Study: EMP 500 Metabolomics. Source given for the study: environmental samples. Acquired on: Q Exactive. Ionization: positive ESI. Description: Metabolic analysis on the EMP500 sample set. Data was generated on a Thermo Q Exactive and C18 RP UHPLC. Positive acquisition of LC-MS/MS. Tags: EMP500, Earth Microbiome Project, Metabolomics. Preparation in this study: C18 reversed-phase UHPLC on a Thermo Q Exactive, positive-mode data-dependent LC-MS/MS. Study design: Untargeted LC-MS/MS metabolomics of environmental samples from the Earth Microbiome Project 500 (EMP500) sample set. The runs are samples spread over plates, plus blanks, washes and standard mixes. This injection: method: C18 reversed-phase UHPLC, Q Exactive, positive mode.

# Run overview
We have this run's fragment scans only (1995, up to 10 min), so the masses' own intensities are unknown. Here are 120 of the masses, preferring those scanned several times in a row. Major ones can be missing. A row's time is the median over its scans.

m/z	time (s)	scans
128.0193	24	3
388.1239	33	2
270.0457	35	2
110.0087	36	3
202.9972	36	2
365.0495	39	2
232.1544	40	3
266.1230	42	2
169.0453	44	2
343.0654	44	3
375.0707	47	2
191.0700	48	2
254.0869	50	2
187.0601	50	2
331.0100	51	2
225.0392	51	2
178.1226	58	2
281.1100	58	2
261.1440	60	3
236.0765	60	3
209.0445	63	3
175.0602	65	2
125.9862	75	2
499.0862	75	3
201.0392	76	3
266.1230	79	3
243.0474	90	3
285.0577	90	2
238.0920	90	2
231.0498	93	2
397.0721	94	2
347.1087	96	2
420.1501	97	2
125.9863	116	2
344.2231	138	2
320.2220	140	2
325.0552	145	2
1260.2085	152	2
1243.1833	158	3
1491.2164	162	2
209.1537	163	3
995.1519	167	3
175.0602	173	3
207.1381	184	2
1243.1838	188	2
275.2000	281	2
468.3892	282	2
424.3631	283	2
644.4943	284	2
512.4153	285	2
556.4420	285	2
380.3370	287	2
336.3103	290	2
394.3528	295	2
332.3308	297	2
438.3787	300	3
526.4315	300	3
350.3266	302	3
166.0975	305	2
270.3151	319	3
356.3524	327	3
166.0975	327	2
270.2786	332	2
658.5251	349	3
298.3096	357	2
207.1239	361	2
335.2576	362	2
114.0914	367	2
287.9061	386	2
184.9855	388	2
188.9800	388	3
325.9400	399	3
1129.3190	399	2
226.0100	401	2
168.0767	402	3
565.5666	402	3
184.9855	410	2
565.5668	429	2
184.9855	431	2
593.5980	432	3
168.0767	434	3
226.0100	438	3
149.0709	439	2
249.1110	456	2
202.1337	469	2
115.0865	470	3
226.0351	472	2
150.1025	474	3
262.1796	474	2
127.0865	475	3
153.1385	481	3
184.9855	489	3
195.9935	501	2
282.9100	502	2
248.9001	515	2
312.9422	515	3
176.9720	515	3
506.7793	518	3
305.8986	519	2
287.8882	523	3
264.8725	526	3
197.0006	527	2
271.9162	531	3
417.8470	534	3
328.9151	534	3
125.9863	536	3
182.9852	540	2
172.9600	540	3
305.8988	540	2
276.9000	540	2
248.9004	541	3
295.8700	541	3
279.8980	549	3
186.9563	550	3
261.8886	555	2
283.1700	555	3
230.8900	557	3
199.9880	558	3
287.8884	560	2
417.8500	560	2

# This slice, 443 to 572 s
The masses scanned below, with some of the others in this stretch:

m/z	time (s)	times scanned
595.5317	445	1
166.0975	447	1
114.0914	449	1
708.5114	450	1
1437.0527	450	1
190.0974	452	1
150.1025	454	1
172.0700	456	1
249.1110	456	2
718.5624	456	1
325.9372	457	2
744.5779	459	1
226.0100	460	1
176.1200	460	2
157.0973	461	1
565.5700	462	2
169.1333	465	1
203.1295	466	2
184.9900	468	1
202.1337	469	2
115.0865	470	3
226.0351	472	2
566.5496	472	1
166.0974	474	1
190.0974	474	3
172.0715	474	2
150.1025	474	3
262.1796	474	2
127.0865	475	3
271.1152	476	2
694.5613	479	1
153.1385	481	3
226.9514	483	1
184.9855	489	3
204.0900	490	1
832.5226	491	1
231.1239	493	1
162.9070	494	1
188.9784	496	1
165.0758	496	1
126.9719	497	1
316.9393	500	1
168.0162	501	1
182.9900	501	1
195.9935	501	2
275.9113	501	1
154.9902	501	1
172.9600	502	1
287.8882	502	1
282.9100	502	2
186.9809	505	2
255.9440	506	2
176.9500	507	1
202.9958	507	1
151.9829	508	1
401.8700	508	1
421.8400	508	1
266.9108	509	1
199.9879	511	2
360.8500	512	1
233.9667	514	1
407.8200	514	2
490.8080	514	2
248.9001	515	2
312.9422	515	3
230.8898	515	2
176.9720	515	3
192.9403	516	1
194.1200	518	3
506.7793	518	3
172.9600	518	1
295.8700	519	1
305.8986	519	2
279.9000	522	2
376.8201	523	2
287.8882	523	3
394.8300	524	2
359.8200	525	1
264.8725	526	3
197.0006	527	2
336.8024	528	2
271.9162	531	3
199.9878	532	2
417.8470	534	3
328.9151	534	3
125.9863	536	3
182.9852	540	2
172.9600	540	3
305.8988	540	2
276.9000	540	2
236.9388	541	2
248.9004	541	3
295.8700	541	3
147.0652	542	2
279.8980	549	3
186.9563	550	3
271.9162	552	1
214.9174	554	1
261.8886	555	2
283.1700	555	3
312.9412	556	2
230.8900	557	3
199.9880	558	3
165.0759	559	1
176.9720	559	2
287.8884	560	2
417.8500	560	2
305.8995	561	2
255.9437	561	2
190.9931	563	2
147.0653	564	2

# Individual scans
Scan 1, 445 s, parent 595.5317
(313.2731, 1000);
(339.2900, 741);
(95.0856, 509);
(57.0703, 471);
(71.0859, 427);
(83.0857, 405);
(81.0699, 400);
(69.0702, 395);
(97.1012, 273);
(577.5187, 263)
C37H71O5+; most likely C37H70O5 as [M+H]+. No structure assigned. Estimated probability 0.99.
Assigned peaks: 57.0703 = C4H9+; 69.0702 = C5H9+; 71.0859 = C5H11+; 81.0699 = C6H9+; 83.0857 = C6H11+; 95.0856 = C7H11+; 97.1012 = C7H13+; 313.2731 = C19H37O3+; 339.2900 = C21H39O3+; 577.5187 = C37H69O4+ loss of H2O

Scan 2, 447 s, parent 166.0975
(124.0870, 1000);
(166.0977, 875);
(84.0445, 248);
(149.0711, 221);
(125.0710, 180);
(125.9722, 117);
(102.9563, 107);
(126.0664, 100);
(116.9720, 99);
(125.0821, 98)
Ion formula C8H12N3O+; adduct and structure open. Estimated probability 1.00.
Assigned peaks: 84.0445 = C4H6NO+ loss of C4H6N2; 124.0870 = C6H10N3+ loss of C2H2O; 125.0710 = C6H9N2O+ loss of C2H3N; 126.0664 = C5H8N3O+ loss of C3H4; 149.0711 = C8H9N2O+ loss of NH3; 166.0977 = precursor

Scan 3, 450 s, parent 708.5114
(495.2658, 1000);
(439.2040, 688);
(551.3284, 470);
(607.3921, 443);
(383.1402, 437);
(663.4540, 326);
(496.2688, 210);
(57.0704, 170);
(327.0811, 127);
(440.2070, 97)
Neutral losses: C2H7N to 663.4540. Fragments with one fitting formula: 57.0704 C4H9+.

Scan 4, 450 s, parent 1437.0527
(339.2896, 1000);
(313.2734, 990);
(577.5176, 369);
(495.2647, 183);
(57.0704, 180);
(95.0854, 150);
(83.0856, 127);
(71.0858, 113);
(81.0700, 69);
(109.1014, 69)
Tentatively the lipid CL 69:2 (C78H148O17P2, [M+NH4]+). Estimated probability 0.58.
Assigned peaks: 57.0704 = C4H9+; 71.0858 = C5H11+; 81.0700 = C6H9+; 83.0856 = C6H11+; 95.0854 = C7H11+; 109.1014 = C8H13+; 313.2734 = C19H37O3+; 339.2896 = C21H39O3+

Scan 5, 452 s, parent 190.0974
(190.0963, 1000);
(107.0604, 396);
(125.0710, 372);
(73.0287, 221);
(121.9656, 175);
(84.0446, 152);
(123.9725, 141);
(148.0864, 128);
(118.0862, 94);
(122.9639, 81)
Ion formula C10H12N3O+; adduct and structure open. Estimated probability 0.99.
Candidates for C10H11N3O [M+H]+, with the chance of each: Cc1cc(C)n2c(=O)cc(C)nc2n1 (in silico): 0.12; none of these: 0.88
Assigned peaks: 84.0446 = C4H6NO+; 107.0604 = C6H7N2+ loss of C4H5NO; 125.0710 = C6H9N2O+ loss of C4H3N; 148.0864 = C8H10N3+ loss of C2H2O; 190.0963 = precursor

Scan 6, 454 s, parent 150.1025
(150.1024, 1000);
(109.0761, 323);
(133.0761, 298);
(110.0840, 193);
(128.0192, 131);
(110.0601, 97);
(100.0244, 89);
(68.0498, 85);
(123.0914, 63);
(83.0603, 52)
Ion formula C8H12N3+; adduct and structure open. Estimated probability 0.99.
Assigned peaks: 68.0498 = C4H6N+ loss of C4H6N2; 83.0603 = C4H7N2+ loss of C4H5N; 109.0761 = C6H9N2+ loss of C2H3N; 123.0914 = C7H11N2+ loss of HCN; 133.0761 = C8H9N2+ loss of NH3; 150.1024 = precursor

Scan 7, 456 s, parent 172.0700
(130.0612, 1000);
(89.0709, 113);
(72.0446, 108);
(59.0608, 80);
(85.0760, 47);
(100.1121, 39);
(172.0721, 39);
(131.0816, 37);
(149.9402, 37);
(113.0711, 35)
C6H10N3O3+; most likely C6H9N3O3 as [M+H]+. No structure assigned. Estimated probability 0.90.
Assigned peaks: 59.0608 = C2H7N2+; 72.0446 = C3H6NO+; 85.0760 = C4H9N2+ loss of C2HNO3; 89.0709 = C3H9N2O+ loss of C3HNO2; 130.0612 = C4H8N3O2+ loss of C2H2O; 172.0721 = precursor

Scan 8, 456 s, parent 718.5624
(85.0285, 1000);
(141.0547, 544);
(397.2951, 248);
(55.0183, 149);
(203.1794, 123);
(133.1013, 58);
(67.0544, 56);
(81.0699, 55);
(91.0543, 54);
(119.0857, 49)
Fragments with one fitting formula: 133.1013 C10H13+, 91.0543 C7H7+, 85.0285 C4H5O2+, 81.0699 C6H9+, 67.0544 C5H7+, 55.0183 C3H3O+.

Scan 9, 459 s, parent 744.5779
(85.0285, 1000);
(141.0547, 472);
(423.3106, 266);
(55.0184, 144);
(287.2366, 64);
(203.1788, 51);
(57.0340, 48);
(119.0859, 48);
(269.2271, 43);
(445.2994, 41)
Fragments with one fitting formula: 85.0285 C4H5O2+, 55.0184 C3H3O+.

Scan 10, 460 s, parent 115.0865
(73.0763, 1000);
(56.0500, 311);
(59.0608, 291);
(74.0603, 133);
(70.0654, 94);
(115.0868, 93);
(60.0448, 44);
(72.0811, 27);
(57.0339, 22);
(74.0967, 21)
C5H11N2O+; most likely C5H10N2O as [M+H]+. No structure assigned. Estimated probability 0.90.
Candidates for C5H10N2O [M+H]+, with the chance of each: N-(1-aminopropylidene)acetamide, CCC(N)=NC(C)=O: 0.05; N-ethanimidoyl-N-methylacetamide, CC(=N)N(C)C(C)=O: 0.05; none of these: 0.90
Assigned peaks: 56.0500 = C3H6N+ loss of C2H5NO; 59.0608 = C2H7N2+ loss of C3H4O; 60.0448 = C2H6NO+ loss of C3H5N; 70.0654 = C4H8N+ loss of CH3NO; 73.0763 = C3H9N2+ loss of C2H2O; 74.0603 = C3H8NO+ loss of C2H3N; 115.0868 = precursor

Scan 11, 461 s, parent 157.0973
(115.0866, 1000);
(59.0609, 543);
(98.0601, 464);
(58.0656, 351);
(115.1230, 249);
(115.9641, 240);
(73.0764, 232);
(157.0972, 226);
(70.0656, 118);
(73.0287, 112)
Ion formula C7H13N2O2+; adduct and structure open. Estimated probability 0.99.
Assigned peaks: 58.0656 = C3H8N+ loss of C4H5NO2; 59.0609 = C2H7N2+ loss of C5H6O2; 70.0656 = C4H8N+ loss of C3H5NO2; 73.0287 = C3H5O2+ loss of C4H8N2; 73.0764 = C3H9N2+ loss of C4H4O2; 98.0601 = C5H8NO+ loss of C2H5NO; 115.0866 = C5H11N2O+ loss of C2H2O; 157.0972 = precursor

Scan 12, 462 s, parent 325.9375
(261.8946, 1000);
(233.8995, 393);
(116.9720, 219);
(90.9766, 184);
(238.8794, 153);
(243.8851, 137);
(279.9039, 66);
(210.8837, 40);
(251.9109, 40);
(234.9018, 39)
Likely inorganic or metal-containing ion. Estimated probability 0.80.

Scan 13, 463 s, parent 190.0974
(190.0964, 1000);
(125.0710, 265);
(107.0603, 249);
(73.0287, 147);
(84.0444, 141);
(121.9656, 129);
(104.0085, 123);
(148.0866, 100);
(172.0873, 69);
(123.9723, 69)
Ion formula C10H12N3O+; adduct and structure open. Estimated probability 0.99.
Candidates for C10H11N3O [M+H]+, with the chance of each: Cc1cc(C)n2c(=O)cc(C)nc2n1 (in silico): 0.12; none of these: 0.88
Assigned peaks: 84.0444 = C4H6NO+; 107.0603 = C6H7N2+ loss of C4H5NO; 125.0710 = C6H9N2O+ loss of C4H3N; 148.0866 = C8H10N3+ loss of C2H2O; 172.0873 = C10H10N3+ loss of H2O; 190.0964 = precursor

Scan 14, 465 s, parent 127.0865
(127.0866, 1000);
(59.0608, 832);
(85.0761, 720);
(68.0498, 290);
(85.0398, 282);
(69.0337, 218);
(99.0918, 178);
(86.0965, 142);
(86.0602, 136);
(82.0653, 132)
Ion formula C6H11N2O+; adduct and structure open. Estimated probability 1.00.
Assigned peaks: 59.0608 = C2H7N2+ loss of C4H4O; 68.0498 = C4H6N+ loss of C2H5NO; 69.0337 = C4H5O+ loss of C2H6N2; 82.0653 = C5H8N+ loss of CH3NO; 85.0398 = C3H5N2O+ loss of C3H6; 85.0761 = C4H9N2+ loss of C2H2O; 86.0602 = C4H8NO+ loss of C2H3N; 99.0918 = C5H11N2+ loss of CO; 127.0866 = precursor

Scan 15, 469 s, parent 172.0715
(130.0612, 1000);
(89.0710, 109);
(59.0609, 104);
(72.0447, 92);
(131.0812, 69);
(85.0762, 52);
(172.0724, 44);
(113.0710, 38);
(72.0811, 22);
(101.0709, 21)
C6H10N3O3+; most likely C6H9N3O3 as [M+H]+. No structure assigned. Estimated probability 0.98.
Candidates for C6H9N3O3 [M+H]+, with the chance of each: CC(=O)NC1CNC(=O)NC1=O (in silico): 0.09; N-(4-methyl-2,5-dioxoimidazolidin-4-yl)acetamide, CC(=O)NC1(C)NC(=O)NC1=O: 0.08; N-[(2,5-dioxoimidazolidin-4-yl)methyl]acetamide, CC(=O)NCC1NC(=O)NC1=O: 0.07; N-(3-methyl-2,5-dioxoimidazolidin-4-yl)acetamide, CC(=O)NC1C(=O)NC(=O)N1C: 0.05; none of these: 0.71
Assigned peaks: 59.0609 = C2H7N2+; 72.0447 = C3H6NO+; 85.0762 = C4H9N2+ loss of C2HNO3; 89.0710 = C3H9N2O+ loss of C3HNO2; 130.0612 = C4H8N3O2+ loss of C2H2O; 172.0724 = precursor

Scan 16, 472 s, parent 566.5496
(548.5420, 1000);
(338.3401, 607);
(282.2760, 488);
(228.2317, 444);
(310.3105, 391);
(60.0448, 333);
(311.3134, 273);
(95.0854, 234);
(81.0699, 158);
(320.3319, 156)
C36H72NO3+; most likely C36H71NO3 as [M+H]+. No structure assigned. Estimated probability 0.81.
Assigned peaks: 60.0448 = C2H6NO+; 81.0699 = C6H9+; 95.0854 = C7H11+; 228.2317 = C14H30NO+; 310.3105 = C20H40NO+; 320.3319 = C22H42N+; 338.3401 = C22H44NO+; 548.5420 = C36H70NO2+ loss of H2O

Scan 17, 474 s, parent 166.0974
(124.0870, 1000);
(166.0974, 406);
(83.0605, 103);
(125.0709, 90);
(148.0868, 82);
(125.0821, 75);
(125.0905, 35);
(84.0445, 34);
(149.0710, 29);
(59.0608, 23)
Ion formula C8H12N3O+; adduct and structure open. Estimated probability 0.99.
Assigned peaks: 83.0605 = C4H7N2+ loss of C4H5NO; 124.0870 = C6H10N3+ loss of C2H2O; 125.0709 = C6H9N2O+ loss of C2H3N; 148.0868 = C8H10N3+ loss of H2O; 166.0974 = precursor

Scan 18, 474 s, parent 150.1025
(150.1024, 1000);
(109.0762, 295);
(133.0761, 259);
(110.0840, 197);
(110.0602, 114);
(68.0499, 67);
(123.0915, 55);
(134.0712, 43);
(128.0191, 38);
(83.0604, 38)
Ion formula C8H12N3+; adduct and structure open. Estimated probability 1.00.
Assigned peaks: 68.0499 = C4H6N+ loss of C4H6N2; 83.0604 = C4H7N2+ loss of C4H5N; 109.0762 = C6H9N2+ loss of C2H3N; 123.0915 = C7H11N2+ loss of HCN; 133.0761 = C8H9N2+ loss of NH3; 134.0712 = C7H8N3+ loss of CH4; 150.1024 = precursor

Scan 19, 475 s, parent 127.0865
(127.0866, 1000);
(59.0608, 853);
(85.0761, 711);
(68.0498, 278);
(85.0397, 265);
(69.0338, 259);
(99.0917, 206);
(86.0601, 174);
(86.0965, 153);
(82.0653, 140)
C6H11N2O+; most likely C6H10N2O as [M+H]+. No structure assigned. Estimated probability 0.92.
Candidates for C6H10N2O [M+H]+, with the chance of each: 2,4-dimethyl-4,5-dihydro-1H-pyrimidin-6-one, CC1=NC(C)CC(=O)N1: 0.45; 2-methyl-1,4,5,6-tetrahydro-1,3-diazepin-7-one, CC1=NCCCC(=O)N1: 0.06; none of these: 0.49
Assigned peaks: 59.0608 = C2H7N2+ loss of C4H4O; 68.0498 = C4H6N+ loss of C2H5NO; 69.0338 = C4H5O+ loss of C2H6N2; 82.0653 = C5H8N+ loss of CH3NO; 85.0397 = C3H5N2O+ loss of C3H6; 85.0761 = C4H9N2+ loss of C2H2O; 86.0601 = C4H8NO+ loss of C2H3N; 99.0917 = C5H11N2+ loss of CO; 127.0866 = precursor

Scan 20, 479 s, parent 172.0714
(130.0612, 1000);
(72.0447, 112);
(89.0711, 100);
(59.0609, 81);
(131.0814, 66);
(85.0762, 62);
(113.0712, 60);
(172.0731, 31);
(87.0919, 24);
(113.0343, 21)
C6H10N3O3+; most likely C6H9N3O3 as [M+H]+. No structure assigned. Estimated probability 0.98.
Candidates for C6H9N3O3 [M+H]+, with the chance of each: CC(=O)NC1CNC(=O)NC1=O (in silico): 0.09; N-(4-methyl-2,5-dioxoimidazolidin-4-yl)acetamide, CC(=O)NC1(C)NC(=O)NC1=O: 0.08; N-[(2,5-dioxoimidazolidin-4-yl)methyl]acetamide, CC(=O)NCC1NC(=O)NC1=O: 0.07; N-(3-methyl-2,5-dioxoimidazolidin-4-yl)acetamide, CC(=O)NC1C(=O)NC(=O)N1C: 0.05; none of these: 0.71
Assigned peaks: 59.0609 = C2H7N2+; 72.0447 = C3H6NO+; 85.0762 = C4H9N2+ loss of C2HNO3; 89.0711 = C3H9N2O+ loss of C3HNO2; 113.0712 = C5H9N2O+ loss of CHNO2; 130.0612 = C4H8N3O2+ loss of C2H2O; 172.0731 = precursor

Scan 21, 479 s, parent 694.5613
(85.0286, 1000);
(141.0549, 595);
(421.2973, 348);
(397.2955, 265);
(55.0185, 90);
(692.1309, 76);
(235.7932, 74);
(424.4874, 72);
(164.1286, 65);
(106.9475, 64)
Fragments with one fitting formula: 164.1286 C7H18NO3+, 141.0549 C7H9O3+, 85.0286 C4H5O2+, 55.0185 C3H3O+.

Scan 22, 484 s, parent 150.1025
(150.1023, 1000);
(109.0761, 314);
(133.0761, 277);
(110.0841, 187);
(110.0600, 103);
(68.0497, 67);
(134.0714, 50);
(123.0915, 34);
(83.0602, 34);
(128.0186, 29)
Ion formula C8H12N3+; adduct and structure open. Estimated probability 1.00.
Assigned peaks: 68.0497 = C4H6N+ loss of C4H6N2; 83.0602 = C4H7N2+ loss of C4H5N; 109.0761 = C6H9N2+ loss of C2H3N; 123.0915 = C7H11N2+ loss of HCN; 133.0761 = C8H9N2+ loss of NH3; 134.0714 = C7H8N3+ loss of CH4; 150.1023 = precursor

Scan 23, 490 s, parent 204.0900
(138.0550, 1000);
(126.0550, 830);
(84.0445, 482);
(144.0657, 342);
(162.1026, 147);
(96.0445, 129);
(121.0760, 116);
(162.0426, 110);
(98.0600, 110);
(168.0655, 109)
Neutral losses: C3H6 to 162.0426. Fragments with one fitting formula: 84.0445 C4H6NO+. Commonly read as 84.0445 (glutamate or glutamine fragment), though other structures fit.

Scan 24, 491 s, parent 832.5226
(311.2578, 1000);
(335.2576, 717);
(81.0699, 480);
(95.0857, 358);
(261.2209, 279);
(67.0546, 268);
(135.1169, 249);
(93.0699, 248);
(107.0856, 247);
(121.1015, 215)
Level 3: SQDG 16:1_18:3 | C43H74O12S | [M+NH4]+.
Assigned peaks: 67.0546 = C5H7+; 81.0699 = C6H9+; 93.0699 = C7H9+; 95.0857 = C7H11+; 107.0856 = C8H11+; 121.1015 = C9H13+; 135.1169 = C10H15+; 261.2209 = C18H29O+; 311.2578 = C19H35O3+; 335.2576 = C21H35O3+

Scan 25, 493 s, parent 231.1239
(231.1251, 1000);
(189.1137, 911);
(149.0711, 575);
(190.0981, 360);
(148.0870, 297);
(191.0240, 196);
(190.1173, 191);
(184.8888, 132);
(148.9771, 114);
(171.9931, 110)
Ion formula C12H15N4O+; adduct and structure open. Estimated probability 0.99.
Assigned peaks: 148.0870 = C8H10N3+ loss of C4H5NO; 149.0711 = C8H9N2O+ loss of C4H6N2; 189.1137 = C10H13N4+ loss of C2H2O; 190.0981 = C10H12N3O+ loss of C2H3N; 231.1251 = precursor

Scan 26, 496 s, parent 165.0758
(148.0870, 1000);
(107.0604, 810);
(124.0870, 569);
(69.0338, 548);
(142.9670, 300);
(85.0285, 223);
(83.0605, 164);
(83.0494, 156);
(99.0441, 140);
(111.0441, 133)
C6H13O5+; most likely C6H12O5 as [M+H]+. No structure assigned. Some main peaks are unassigned, so the spectrum may be mixed.

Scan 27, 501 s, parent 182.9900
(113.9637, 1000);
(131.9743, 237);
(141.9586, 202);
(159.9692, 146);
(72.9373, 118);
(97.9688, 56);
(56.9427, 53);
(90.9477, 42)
Likely inorganic or metal-containing ion. Estimated probability 0.80.

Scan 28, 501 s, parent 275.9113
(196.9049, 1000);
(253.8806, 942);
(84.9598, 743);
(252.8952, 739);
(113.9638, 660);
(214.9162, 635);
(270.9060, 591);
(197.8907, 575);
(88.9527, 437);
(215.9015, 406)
Likely inorganic or metal-containing ion. Estimated probability 0.80.

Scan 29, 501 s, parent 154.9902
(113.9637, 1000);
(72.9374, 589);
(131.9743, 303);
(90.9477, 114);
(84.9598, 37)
Likely inorganic or metal-containing ion. Estimated probability 0.80.

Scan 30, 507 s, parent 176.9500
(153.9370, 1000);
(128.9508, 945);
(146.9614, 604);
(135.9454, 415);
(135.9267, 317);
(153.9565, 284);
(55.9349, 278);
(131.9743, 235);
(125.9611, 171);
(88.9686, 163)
Likely inorganic or metal-containing ion. Estimated probability 0.80.

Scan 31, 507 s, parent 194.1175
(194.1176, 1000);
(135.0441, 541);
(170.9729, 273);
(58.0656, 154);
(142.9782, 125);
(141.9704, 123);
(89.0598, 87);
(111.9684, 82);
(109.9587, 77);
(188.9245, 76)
Ion formula C11H16NO2+; adduct and structure open. Estimated probability 0.99.
Candidates, with the chance of each: 4-[2-(methylamino)propyl]benzoic acid, CNC(C)Cc1ccc(C(=O)O)cc1 as [M+H]+: 0.06; 3,4-Methylenedioxy-N-methylamphetamine (MDMA), CNC(C)Cc1ccc2c(c1)OCO2 as [M+H]+: 0.06; (4-carboxyphenyl)methyl-trimethylazanium, C[N+](C)(C)Cc1ccc(C(=O)O)cc1 as [M]+: 0.05; none of these: 0.83
Assigned peaks: 58.0656 = C3H8N+; 135.0441 = C8H7O2+ loss of C3H9N; 194.1176 = precursor

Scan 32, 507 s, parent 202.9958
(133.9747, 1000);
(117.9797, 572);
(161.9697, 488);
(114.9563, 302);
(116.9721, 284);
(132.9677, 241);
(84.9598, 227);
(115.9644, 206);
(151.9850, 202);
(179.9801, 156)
Likely inorganic or metal-containing ion. Estimated probability 0.80.

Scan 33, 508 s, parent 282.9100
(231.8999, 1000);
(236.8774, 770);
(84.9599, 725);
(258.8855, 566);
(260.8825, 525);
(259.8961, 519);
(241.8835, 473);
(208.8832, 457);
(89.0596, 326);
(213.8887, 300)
Likely inorganic or metal-containing ion. Estimated probability 0.80.

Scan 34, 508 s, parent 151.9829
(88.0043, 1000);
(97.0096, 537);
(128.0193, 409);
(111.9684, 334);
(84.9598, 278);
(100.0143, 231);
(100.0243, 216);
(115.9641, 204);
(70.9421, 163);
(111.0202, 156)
Likely inorganic or metal-containing ion. A better scan would help confirm this. Estimated probability 0.78.

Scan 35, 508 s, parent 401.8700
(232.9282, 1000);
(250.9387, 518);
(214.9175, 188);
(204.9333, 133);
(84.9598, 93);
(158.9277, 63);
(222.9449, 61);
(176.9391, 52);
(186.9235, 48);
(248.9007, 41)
Likely inorganic or metal-containing ion. Estimated probability 0.80.

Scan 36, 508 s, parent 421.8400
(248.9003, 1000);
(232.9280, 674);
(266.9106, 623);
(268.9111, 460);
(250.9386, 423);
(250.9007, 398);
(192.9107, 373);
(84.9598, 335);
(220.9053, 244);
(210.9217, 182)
Likely inorganic or metal-containing ion. Estimated probability 0.80.

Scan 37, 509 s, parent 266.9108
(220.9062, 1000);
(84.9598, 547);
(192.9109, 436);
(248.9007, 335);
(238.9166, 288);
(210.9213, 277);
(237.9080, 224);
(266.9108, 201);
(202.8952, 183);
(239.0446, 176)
Best ion formula, uncertain: C4H5BrNaO7+. Estimated probability 0.51.
Assigned peaks: 192.9109 = C2H3BrNaO4+ loss of C2H2O3; 202.8952 = C3HBrNaO4+ loss of CH2O2 + H2O; 210.9213 = C2H5BrNaO5+ loss of C2O2; 220.9062 = C3H3BrNaO5+ loss of CH2O2; 238.9166 = C3H5BrNaO6+ loss of CO; 248.9007 = C4H3BrNaO6+ loss of H2O; 266.9108 = precursor

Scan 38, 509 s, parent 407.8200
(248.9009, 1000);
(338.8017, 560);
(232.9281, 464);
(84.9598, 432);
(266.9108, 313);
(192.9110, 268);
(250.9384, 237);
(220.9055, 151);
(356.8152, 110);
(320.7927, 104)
Likely inorganic or metal-containing ion. Estimated probability 0.80.

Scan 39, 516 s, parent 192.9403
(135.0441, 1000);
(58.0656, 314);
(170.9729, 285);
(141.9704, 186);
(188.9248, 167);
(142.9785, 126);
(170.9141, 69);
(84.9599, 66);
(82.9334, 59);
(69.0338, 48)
Likely inorganic or metal-containing ion. Estimated probability 0.80.

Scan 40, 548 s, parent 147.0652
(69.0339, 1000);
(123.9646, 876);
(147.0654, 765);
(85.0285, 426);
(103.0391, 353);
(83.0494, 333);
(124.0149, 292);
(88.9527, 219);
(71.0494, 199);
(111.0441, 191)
Ion formula C6H11O4+; adduct and structure open. Estimated probability 1.00.
Candidates, with the chance of each: Isosorbide, OC1COC2C(O)COC12 as [M+H]+: 0.21; 1,5-anhydro-glucitol, OCC1OCC(O)C(O)C1O as [M+H-H2O]+: 0.08; Arabino-2-deoxyhexose, OCC1OC(O)CC(O)C1O as [M+H-H2O]+: 0.07; 2-[(1R)-1,2-dihydroxyethyl]oxolane-3,4-diol, OCC(O)C1OCC(O)C1O as [M+H-H2O]+: 0.05; 5-[(1R)-1,2-dihydroxyethyl]oxolane-2,4-diol, OCC(O)C1OC(O)CC1O as [M+H-H2O]+: 0.03; none of these: 0.56
Assigned peaks: 69.0339 = C4H5O+ loss of C2H6O3; 71.0494 = C4H7O+ loss of C2H4O3; 83.0494 = C5H7O+ loss of CH2O2 + H2O; 85.0285 = C4H5O2+ loss of C2H6O2; 103.0391 = C4H7O3+ loss of C2H4O; 111.0441 = C6H7O2+ loss of 2 H2O; 147.0654 = precursor

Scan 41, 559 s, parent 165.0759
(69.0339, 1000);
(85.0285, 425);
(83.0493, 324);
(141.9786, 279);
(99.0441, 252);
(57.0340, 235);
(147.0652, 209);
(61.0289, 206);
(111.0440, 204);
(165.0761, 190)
Ion formula C6H13O5+; adduct and structure open. Estimated probability 1.00.
Assigned peaks: 57.0340 = C3H5O+; 61.0289 = C2H5O2+; 69.0339 = C4H5O+; 83.0493 = C5H7O+; 85.0285 = C4H5O2+; 99.0441 = C5H7O2+; 111.0440 = C6H7O2+ loss of 3 H2O; 147.0652 = C6H11O4+ loss of H2O; 165.0761 = precursor

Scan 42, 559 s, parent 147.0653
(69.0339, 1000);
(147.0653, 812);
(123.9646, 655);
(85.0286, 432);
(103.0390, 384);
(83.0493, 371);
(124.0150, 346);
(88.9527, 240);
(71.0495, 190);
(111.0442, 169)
Ion formula C6H11O4+; adduct and structure open. Estimated probability 1.00.
Candidates, with the chance of each: Isosorbide, OC1COC2C(O)COC12 as [M+H]+: 0.21; 1,5-anhydro-glucitol, OCC1OCC(O)C(O)C1O as [M+H-H2O]+: 0.08; Arabino-2-deoxyhexose, OCC1OC(O)CC(O)C1O as [M+H-H2O]+: 0.07; 2-[(1R)-1,2-dihydroxyethyl]oxolane-3,4-diol, OCC(O)C1OCC(O)C1O as [M+H-H2O]+: 0.05; 5-[(1R)-1,2-dihydroxyethyl]oxolane-2,4-diol, OCC(O)C1OC(O)CC1O as [M+H-H2O]+: 0.03; none of these: 0.56
Assigned peaks: 69.0339 = C4H5O+ loss of C2H6O3; 71.0495 = C4H7O+ loss of C2H4O3; 83.0493 = C5H7O+ loss of CH2O2 + H2O; 85.0286 = C4H5O2+ loss of C2H6O2; 103.0390 = C4H7O3+ loss of C2H4O; 111.0442 = C6H7O2+ loss of 2 H2O; 147.0653 = precursor

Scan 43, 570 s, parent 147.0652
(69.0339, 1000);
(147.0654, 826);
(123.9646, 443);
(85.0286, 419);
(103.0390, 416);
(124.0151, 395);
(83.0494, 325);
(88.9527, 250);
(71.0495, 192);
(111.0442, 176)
Ion formula C6H11O4+; adduct and structure open. Estimated probability 1.00.
Candidates, with the chance of each: Isosorbide, OC1COC2C(O)COC12 as [M+H]+: 0.21; 1,5-anhydro-glucitol, OCC1OCC(O)C(O)C1O as [M+H-H2O]+: 0.08; Arabino-2-deoxyhexose, OCC1OC(O)CC(O)C1O as [M+H-H2O]+: 0.07; 2-[(1R)-1,2-dihydroxyethyl]oxolane-3,4-diol, OCC(O)C1OCC(O)C1O as [M+H-H2O]+: 0.05; 5-[(1R)-1,2-dihydroxyethyl]oxolane-2,4-diol, OCC(O)C1OC(O)CC1O as [M+H-H2O]+: 0.03; none of these: 0.56
Assigned peaks: 69.0339 = C4H5O+ loss of C2H6O3; 71.0495 = C4H7O+ loss of C2H4O3; 83.0494 = C5H7O+ loss of CH2O2 + H2O; 85.0286 = C4H5O2+ loss of C2H6O2; 103.0390 = C4H7O3+ loss of C2H4O; 111.0442 = C6H7O2+ loss of 2 H2O; 147.0654 = precursor

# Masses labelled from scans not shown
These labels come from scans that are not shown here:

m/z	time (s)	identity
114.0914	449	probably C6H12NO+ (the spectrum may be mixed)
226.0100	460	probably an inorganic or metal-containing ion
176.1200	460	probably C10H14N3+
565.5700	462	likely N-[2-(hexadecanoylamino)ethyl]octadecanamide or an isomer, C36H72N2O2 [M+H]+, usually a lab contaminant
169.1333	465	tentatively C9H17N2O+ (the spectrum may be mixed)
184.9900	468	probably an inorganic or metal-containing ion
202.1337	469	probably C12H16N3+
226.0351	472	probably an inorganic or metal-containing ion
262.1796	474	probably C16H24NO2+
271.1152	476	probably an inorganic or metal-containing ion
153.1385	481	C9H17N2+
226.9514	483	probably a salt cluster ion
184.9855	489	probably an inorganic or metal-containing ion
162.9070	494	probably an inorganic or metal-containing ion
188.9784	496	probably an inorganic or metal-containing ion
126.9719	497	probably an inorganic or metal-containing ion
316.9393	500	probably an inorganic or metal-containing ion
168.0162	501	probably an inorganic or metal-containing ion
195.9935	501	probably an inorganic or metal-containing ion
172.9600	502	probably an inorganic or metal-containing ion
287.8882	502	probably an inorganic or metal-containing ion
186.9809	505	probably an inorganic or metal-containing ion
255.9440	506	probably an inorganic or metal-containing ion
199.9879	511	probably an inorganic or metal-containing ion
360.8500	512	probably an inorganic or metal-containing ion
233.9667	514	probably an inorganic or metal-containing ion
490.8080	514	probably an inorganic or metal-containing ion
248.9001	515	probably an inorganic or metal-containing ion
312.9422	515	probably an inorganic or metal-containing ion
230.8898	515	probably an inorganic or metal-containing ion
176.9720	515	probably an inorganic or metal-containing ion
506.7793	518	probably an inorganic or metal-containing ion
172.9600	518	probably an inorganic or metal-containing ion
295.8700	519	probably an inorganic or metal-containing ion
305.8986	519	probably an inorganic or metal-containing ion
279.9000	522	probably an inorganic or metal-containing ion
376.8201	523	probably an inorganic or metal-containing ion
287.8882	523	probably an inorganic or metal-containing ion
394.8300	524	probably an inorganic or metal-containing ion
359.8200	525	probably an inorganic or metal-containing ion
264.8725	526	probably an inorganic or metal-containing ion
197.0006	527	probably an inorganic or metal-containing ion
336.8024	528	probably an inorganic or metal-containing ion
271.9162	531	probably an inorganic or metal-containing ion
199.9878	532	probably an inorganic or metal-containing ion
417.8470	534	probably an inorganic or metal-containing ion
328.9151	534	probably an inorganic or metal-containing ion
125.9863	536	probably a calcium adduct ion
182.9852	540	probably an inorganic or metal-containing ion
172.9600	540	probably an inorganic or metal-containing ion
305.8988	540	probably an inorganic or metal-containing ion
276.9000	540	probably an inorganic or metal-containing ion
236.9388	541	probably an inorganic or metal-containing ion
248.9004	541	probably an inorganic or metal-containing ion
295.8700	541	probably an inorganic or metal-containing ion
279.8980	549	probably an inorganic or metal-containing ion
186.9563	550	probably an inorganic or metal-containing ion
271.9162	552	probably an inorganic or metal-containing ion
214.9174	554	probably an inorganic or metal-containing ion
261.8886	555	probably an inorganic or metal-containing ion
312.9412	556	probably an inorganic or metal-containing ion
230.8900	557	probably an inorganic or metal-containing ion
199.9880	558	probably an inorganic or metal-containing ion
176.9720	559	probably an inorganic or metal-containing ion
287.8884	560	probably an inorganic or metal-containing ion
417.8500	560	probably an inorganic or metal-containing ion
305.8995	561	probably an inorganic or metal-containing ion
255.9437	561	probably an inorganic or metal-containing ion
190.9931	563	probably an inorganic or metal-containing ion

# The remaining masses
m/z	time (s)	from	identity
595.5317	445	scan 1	probably C37H70O5 [M+H]+
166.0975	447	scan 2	C8H12N3O+
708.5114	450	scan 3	unlabelled
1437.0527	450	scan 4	tentatively CL 69:2, C78H148O17P2 [M+NH4]+
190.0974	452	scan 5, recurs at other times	C10H12N3O+ (perhaps background, or a peak's tail)
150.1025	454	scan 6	C8H12N3+
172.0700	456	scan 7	probably C6H9N3O3 [M+H]+
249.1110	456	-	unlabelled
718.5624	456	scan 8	unlabelled
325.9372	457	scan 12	probably an inorganic or metal-containing ion
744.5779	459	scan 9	unlabelled
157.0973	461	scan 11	C7H13N2O2+
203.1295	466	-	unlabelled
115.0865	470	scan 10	probably C5H10N2O [M+H]+
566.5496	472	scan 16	probably C36H71NO3 [M+H]+
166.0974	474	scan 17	C8H12N3O+
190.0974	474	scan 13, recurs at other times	C10H12N3O+ (perhaps background, or a peak's tail)
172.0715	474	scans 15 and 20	probably C6H9N3O3 [M+H]+
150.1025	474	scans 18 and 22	C8H12N3+
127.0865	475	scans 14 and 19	probably C6H10N2O [M+H]+
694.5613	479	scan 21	unlabelled
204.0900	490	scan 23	unlabelled
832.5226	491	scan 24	SQDG 16:1_18:3, C43H74O12S [M+NH4]+
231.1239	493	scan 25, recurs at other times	C12H15N4O+ (perhaps background, or a peak's tail)
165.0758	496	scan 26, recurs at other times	probably C6H12O5 [M+H]+ (the spectrum may be mixed) (perhaps background, or a peak's tail)
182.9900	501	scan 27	probably an inorganic or metal-containing ion
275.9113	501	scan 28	probably an inorganic or metal-containing ion
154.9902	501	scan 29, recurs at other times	probably an inorganic or metal-containing ion (perhaps background, or a peak's tail)
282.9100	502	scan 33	probably an inorganic or metal-containing ion
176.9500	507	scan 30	probably an inorganic or metal-containing ion
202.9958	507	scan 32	probably an inorganic or metal-containing ion
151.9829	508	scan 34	probably an inorganic or metal-containing ion
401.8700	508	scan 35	probably an inorganic or metal-containing ion
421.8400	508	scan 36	probably an inorganic or metal-containing ion
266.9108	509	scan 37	tentatively C4H5BrNaO7+
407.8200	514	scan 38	probably an inorganic or metal-containing ion
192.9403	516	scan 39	probably an inorganic or metal-containing ion
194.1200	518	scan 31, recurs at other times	C11H16NO2+ (perhaps background, or a peak's tail)
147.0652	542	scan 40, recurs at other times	C6H11O4+ (perhaps background, or a peak's tail)
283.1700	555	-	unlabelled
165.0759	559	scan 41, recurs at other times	C6H13O5+ (perhaps background, or a peak's tail)
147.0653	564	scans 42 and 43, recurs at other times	C6H11O4+ (perhaps background, or a peak's tail)